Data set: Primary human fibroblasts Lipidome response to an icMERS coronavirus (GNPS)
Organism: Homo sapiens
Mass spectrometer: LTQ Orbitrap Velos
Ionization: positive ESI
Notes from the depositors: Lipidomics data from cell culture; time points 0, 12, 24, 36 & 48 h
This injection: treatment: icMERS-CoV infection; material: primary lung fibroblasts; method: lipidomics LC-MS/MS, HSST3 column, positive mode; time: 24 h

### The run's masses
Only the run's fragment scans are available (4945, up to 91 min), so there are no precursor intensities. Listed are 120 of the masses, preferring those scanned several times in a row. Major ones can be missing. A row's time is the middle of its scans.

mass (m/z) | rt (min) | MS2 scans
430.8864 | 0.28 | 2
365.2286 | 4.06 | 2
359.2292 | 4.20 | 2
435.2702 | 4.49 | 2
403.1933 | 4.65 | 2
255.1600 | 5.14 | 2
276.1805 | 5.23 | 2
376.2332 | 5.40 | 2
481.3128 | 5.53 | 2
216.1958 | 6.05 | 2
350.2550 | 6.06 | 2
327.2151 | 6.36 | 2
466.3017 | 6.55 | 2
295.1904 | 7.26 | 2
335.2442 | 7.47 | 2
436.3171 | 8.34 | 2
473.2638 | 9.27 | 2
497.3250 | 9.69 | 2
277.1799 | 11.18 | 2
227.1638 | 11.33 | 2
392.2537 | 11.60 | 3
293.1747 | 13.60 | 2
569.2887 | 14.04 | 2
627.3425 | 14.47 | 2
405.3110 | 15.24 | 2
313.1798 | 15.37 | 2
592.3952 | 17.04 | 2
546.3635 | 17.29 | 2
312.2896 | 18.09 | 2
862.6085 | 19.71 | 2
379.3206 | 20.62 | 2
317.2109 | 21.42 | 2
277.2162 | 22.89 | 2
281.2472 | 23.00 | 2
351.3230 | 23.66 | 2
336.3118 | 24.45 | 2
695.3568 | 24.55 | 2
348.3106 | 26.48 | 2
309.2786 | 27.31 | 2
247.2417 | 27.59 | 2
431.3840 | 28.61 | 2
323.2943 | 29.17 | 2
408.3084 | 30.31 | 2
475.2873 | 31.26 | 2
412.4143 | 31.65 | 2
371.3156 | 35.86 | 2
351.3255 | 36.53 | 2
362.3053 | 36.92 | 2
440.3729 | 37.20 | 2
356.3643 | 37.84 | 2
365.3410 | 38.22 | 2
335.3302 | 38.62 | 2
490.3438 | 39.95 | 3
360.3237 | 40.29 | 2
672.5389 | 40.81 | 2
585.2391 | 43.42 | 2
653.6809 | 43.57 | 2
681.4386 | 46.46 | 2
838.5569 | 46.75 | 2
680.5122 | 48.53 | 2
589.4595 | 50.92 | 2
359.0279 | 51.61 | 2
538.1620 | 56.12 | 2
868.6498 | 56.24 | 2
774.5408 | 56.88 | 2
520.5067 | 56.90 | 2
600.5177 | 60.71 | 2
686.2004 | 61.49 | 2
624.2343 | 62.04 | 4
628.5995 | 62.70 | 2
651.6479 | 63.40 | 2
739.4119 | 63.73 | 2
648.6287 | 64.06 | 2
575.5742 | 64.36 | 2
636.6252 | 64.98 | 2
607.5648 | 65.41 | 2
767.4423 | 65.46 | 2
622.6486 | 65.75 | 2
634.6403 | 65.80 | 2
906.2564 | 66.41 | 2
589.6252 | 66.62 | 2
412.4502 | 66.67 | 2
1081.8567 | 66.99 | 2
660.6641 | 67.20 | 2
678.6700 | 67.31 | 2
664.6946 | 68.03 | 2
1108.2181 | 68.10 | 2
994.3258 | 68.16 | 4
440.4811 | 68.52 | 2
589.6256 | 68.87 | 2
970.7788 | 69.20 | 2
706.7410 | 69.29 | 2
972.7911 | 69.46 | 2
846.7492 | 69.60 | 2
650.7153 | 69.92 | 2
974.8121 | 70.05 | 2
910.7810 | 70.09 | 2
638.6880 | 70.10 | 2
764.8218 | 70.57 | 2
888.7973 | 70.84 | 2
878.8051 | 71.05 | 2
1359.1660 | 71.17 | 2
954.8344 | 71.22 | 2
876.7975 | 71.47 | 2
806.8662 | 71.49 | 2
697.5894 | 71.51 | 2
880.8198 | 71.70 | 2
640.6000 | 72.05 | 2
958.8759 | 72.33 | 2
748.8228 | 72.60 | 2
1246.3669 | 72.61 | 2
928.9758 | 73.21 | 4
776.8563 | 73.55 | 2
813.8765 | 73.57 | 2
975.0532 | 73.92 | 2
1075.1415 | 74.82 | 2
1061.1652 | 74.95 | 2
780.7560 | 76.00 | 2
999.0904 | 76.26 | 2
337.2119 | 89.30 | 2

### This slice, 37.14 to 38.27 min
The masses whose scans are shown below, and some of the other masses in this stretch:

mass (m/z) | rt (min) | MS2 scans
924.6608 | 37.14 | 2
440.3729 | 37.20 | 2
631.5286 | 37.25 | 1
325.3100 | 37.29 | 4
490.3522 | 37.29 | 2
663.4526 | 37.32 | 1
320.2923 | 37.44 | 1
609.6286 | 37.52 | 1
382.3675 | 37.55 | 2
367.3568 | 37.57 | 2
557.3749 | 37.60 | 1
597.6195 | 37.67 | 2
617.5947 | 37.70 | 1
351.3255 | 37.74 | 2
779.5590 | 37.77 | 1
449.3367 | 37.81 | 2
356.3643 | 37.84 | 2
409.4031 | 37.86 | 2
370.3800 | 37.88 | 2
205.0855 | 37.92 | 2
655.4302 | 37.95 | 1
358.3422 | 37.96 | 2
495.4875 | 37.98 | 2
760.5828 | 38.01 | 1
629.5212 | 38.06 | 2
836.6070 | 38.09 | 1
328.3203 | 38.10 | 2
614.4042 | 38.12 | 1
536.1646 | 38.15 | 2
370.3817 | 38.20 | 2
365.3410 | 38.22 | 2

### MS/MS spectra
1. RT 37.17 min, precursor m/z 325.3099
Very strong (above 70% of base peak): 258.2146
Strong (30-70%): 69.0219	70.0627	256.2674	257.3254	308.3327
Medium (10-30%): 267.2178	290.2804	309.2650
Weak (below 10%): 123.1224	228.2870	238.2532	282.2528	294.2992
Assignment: Best ion formula, uncertain: C21H41O2+. A better scan would help confirm this. Much of the strong signal is not assigned to this ion.

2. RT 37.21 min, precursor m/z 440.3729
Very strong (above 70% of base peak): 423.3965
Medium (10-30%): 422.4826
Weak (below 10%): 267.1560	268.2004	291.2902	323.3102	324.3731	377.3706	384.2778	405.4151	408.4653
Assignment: Best ion formula, uncertain: C26H50NO4+. A better scan would help confirm this. Much of the strong signal is not assigned to this ion.

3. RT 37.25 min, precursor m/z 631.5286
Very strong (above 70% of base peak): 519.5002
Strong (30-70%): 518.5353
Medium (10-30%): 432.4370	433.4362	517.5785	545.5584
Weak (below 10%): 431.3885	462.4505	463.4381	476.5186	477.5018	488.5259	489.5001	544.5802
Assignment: Reads as inorganic or metal-containing ion. A better scan would help confirm this.

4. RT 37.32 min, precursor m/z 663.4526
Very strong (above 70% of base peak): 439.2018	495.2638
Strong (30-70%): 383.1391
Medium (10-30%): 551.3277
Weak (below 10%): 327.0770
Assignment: [M+H]+ of C42H63O4P; probably Tris(2,4-di-tert-butylphenyl)phosphate, CC(C)(C)c1ccc(OP(=O)(Oc2ccc(C(C)(C)C)cc2C(C)(C)C)Oc2ccc(C(C)(C)C)cc2C(C)(C)C)c(C(C)(C)C)c1 or a near isomer. Class: Organic phosphoric acids and derivatives.
Candidates for C42H63O4P [M+H]+, with the chance of each: 43% Tris(2,4-di-tert-butylphenyl)phosphate, CC(C)(C)c1ccc(OP(=O)(Oc2ccc(C(C)(C)C)cc2C(C)(C)C)Oc2ccc(C(C)(C)C)cc2C(C)(C)C)c(C(C)(C)C)c1; 3% tris(3,5-ditert-butylphenyl) phosphate, CC(C)(C)c1cc(OP(=O)(Oc2cc(C(C)(C)C)cc(C(C)(C)C)c2)Oc2cc(C(C)(C)C)cc(C(C)(C)C)c2)cc(C(C)(C)C)c1; 54% something else
Peak assignments: 551.3277: C34H48O4P+; 495.2638: C30H40O4P+; 439.2018: C26H32O4P+; 383.1391: C22H24O4P+

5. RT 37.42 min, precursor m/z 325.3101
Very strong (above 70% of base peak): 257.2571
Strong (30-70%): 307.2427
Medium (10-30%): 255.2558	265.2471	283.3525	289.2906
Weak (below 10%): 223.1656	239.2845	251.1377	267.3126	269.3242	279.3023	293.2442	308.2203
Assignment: Best ion formula, uncertain: C21H41O2+. A better scan would help confirm this.

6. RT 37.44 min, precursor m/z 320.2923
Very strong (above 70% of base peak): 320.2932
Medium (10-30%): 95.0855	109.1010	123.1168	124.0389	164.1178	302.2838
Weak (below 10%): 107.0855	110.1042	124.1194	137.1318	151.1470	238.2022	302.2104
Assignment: Mass differences fit H2O to 302.2838. By mass alone: 123.1168 C9H15+, 109.1010 C8H13+, 107.0855 C8H11+, 95.0855 C7H11+. Formula: undetermined. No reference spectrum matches.

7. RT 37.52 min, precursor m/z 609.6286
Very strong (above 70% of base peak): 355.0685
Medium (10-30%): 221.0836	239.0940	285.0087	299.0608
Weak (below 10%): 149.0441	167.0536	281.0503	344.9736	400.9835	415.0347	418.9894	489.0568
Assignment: Reads as siloxane background ion.

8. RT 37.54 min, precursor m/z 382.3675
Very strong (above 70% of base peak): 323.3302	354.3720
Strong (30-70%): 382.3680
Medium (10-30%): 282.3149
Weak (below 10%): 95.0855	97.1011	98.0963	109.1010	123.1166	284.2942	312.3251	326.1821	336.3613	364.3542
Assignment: Ion C24H48NO2+, likely [M+H]+ of C24H47NO2; structure open. A better scan would help confirm this.
Peak assignments: 382.3680: C24H48NO2+ (precursor); 364.3542: C24H46NO+ (loss of H2O); 354.3720: C23H48NO+ (loss of CO); 323.3302: C22H43O+ (loss of C2H5NO); 284.2942: C18H38NO+ (loss of C6H10O); 282.3149: C19H40N+; 98.0963: C6H12N+; 95.0855: C7H11+

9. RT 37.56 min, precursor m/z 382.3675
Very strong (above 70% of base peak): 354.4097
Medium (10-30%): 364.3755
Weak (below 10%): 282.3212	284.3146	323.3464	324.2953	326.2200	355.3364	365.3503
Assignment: Best ion formula, uncertain: C24H48NO2+. Much of the strong signal is not assigned to this ion.

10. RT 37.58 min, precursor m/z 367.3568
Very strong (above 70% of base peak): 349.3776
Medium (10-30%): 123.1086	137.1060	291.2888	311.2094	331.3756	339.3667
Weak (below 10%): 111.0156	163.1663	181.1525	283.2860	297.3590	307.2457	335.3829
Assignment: Best ion formula, uncertain: C24H47O2+. Much of the strong signal is not assigned to this ion.

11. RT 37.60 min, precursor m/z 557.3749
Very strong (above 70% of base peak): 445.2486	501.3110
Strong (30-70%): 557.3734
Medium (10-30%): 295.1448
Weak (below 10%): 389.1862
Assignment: Mass differences fit C4H8 to 501.3110. Tentative formulas, best first: C34H54O4P+ 0.09. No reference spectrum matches.

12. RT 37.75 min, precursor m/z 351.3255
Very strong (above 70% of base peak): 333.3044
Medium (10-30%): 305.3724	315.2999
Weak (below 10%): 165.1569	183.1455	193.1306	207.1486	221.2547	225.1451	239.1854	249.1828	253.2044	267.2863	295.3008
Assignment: Ion formula C23H43O2+; adduct and structure open. A better scan would help confirm this. Much of the strong signal is not assigned to this ion.

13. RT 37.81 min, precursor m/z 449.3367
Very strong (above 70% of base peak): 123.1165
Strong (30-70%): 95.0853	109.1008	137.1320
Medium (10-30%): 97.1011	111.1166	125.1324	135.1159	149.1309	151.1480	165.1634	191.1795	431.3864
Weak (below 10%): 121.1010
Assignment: By mass alone: 165.1634 C12H21+, 151.1480 C11H19+, 137.1320 C10H17+, 125.1324 C9H17+, 123.1165 C9H15+, 121.1010 C9H13+, 111.1166 C8H15+, 109.1008 C8H13+, 97.1011 C7H13+, 95.0853 C7H11+. Tentative formulas, best first: C26H45N2O4+ 0.38; C31H45O2+ 0.09. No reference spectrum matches.

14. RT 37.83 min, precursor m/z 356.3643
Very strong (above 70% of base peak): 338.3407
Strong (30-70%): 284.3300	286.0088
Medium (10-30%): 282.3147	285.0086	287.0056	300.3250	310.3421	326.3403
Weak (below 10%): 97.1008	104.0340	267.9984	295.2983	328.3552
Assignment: By mass alone: 104.0340 C3H6NO3+, 97.1008 C7H13+. Formula: undetermined. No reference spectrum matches.

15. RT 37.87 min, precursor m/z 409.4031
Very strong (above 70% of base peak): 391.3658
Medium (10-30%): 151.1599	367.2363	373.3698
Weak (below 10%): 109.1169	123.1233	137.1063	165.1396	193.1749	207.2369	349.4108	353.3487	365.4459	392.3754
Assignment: Ion formula C27H53O2+; adduct and structure open. A better scan would help confirm this. Much of the strong signal is not assigned to this ion.

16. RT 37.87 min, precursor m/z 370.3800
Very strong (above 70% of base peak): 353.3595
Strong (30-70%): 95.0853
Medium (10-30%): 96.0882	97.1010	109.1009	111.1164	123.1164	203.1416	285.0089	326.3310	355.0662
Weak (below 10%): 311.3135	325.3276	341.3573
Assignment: By mass alone: 123.1164 C9H15+, 111.1164 C8H15+, 109.1009 C8H13+, 97.1010 C7H13+, 95.0853 C7H11+. Formula: undetermined. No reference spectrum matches.

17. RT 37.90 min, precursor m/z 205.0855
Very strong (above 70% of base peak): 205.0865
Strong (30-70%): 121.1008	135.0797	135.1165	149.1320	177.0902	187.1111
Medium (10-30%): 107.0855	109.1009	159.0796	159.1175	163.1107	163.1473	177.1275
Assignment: Ion formula C12H13O3+; adduct and structure open.

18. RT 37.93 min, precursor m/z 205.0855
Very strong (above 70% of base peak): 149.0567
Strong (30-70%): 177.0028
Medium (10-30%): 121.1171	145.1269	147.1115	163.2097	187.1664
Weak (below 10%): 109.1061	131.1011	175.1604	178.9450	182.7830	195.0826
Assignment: Ion formula C12H13O3+; adduct and structure open. A better scan would help confirm this. Much of the strong signal is not assigned to this ion.

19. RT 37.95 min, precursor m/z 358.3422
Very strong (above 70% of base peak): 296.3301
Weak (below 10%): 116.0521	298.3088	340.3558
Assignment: Tentative formulas, best first: C20H44N3O2+ 0.34. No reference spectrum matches.

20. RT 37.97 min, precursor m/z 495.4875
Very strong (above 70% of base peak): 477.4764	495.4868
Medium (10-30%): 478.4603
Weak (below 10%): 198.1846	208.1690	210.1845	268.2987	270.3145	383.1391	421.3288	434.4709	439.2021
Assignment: Ion C31H63N2O2+, likely [M+H]+ of C31H62N2O2; structure open.
Peak assignments: 495.4868: C31H63N2O2+ (precursor); 478.4603: C31H60NO2+ (loss of NH3); 477.4764: C31H61N2O+ (loss of H2O); 210.1845: C13H24NO+; 208.1690: C13H22NO+

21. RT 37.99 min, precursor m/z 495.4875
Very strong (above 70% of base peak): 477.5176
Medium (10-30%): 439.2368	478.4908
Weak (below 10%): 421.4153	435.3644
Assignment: Ion formula C31H63N2O2+; adduct and structure open. A better scan would help confirm this. Much of the strong signal is not assigned to this ion.

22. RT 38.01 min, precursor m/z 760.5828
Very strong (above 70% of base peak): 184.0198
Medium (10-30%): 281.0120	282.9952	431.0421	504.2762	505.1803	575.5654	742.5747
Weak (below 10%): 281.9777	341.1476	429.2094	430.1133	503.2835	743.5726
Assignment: Best ion formula, uncertain: C42H83NO8P+.

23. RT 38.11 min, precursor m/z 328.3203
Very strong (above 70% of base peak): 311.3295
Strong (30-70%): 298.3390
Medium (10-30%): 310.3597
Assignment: Ion formula C20H42NO2+; adduct and structure open. Much of the strong signal is not assigned to this ion.

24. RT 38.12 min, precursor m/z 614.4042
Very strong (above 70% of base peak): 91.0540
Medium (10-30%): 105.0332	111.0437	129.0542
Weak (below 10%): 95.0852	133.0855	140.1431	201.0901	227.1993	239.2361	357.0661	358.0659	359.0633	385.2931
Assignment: Ion C36H56NO7+, likely [M+NH4]+ of C36H52O7; structure open.
Candidates for C36H52O7 [M+NH4]+, with the chance of each: 18% CCCCCCCCCCCCCCCC(=O)OCC(O)C1OC(c2ccccc2)OC2COC(c3ccccc3)OC21; 10% CC(C)CCCCCCCCCCCCC(=O)OCC(O)C1OC(c2ccccc2)OC2COC(c3ccccc3)OC21; 72% something else
Peak assignments: 385.2931: C22H41O5+; 239.2361: C16H31O+; 129.0542: C6H9O3+; 111.0437: C6H7O2+; 105.0332: C7H5O+; 91.0540: C7H7+

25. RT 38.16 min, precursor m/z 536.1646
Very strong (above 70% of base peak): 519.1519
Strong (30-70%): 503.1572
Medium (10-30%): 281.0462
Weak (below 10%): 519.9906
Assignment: Reads as siloxane background ion. A better scan would help confirm this.

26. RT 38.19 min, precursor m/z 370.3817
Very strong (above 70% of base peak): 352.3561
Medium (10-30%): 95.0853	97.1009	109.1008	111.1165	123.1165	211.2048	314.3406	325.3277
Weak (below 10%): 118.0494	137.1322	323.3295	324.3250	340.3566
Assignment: By mass alone: 137.1322 C10H17+, 123.1165 C9H15+, 118.0494 C4H8NO3+, 111.1165 C8H15+, 109.1008 C8H13+, 97.1009 C7H13+, 95.0853 C7H11+. Formula: undetermined. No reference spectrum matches.

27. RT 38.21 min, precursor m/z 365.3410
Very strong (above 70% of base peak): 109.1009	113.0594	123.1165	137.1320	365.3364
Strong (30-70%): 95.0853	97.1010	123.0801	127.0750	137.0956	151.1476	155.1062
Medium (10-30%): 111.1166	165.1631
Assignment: Tentative formulas, best first: C24H45O2+ 0.90. Assuming C24H45O2+: fragment formulas: 165.1631 C12H21+, 155.1062 C9H15O2+, 151.1476 C11H19+, 137.1320 C10H17+, 137.0956 C9H13O+, 127.0750 C7H11O2+, 123.1165 C9H15+, 123.0801 C8H11O+, 113.0594 C6H9O2+, 111.1166 C8H15+, 109.1009 C8H13+, 97.1010 C7H13+, 95.0853 C7H11+. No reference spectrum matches.

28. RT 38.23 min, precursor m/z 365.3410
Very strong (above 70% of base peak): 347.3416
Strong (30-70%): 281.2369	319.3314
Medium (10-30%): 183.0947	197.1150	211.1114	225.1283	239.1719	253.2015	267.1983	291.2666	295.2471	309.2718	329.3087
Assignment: Ion formula C24H45O2+; adduct and structure open. A better scan would help confirm this. Much of the strong signal is not assigned to this ion.

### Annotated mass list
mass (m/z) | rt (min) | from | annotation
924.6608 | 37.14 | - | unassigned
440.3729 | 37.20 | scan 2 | tentatively C26H50NO4+ (the spectrum may be mixed)
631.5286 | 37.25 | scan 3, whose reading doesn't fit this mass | unassigned
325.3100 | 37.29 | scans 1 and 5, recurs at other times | tentatively C21H41O2+ (the spectrum may be mixed) (perhaps background, or a peak's tail)
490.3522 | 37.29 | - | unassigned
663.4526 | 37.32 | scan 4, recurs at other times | likely Tris(2,4-di-tert-butylphenyl)phosphate or an isomer, C42H63O4P [M+H]+, usually a lab contaminant (perhaps background, or a peak's tail)
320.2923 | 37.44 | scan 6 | unassigned
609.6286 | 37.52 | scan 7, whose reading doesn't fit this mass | unassigned
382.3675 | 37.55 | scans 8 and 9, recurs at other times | probably C24H47NO2 [M+H]+ (perhaps background, or a peak's tail)
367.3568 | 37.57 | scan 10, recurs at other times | tentatively C24H47O2+ (the spectrum may be mixed) (perhaps background, or a peak's tail)
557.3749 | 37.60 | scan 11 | unassigned
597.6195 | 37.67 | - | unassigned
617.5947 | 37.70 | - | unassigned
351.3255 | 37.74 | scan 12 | probably C23H43O2+ (the spectrum may be mixed)
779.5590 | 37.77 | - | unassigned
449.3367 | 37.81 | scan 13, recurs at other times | unassigned (perhaps background, or a peak's tail)
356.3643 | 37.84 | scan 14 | unassigned
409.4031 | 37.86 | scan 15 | probably C27H53O2+ (the spectrum may be mixed)
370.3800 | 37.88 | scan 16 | unassigned
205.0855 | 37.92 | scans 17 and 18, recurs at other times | probably C12H13O3+ (perhaps background, or a peak's tail)
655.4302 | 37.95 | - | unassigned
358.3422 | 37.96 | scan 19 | unassigned
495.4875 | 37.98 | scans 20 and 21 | probably C31H62N2O2 [M+H]+
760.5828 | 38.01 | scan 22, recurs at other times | tentatively C42H83NO8P+ (perhaps background, or a peak's tail)
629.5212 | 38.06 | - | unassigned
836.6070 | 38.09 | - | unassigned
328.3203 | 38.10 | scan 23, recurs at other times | probably C20H42NO2+ (the spectrum may be mixed) (perhaps background, or a peak's tail)
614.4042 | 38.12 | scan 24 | probably C36H52O7 [M+NH4]+
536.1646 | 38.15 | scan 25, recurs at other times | probably a siloxane background ion (perhaps background, or a peak's tail)
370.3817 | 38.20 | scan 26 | unassigned
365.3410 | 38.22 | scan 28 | probably C24H45O2+ (the spectrum may be mixed)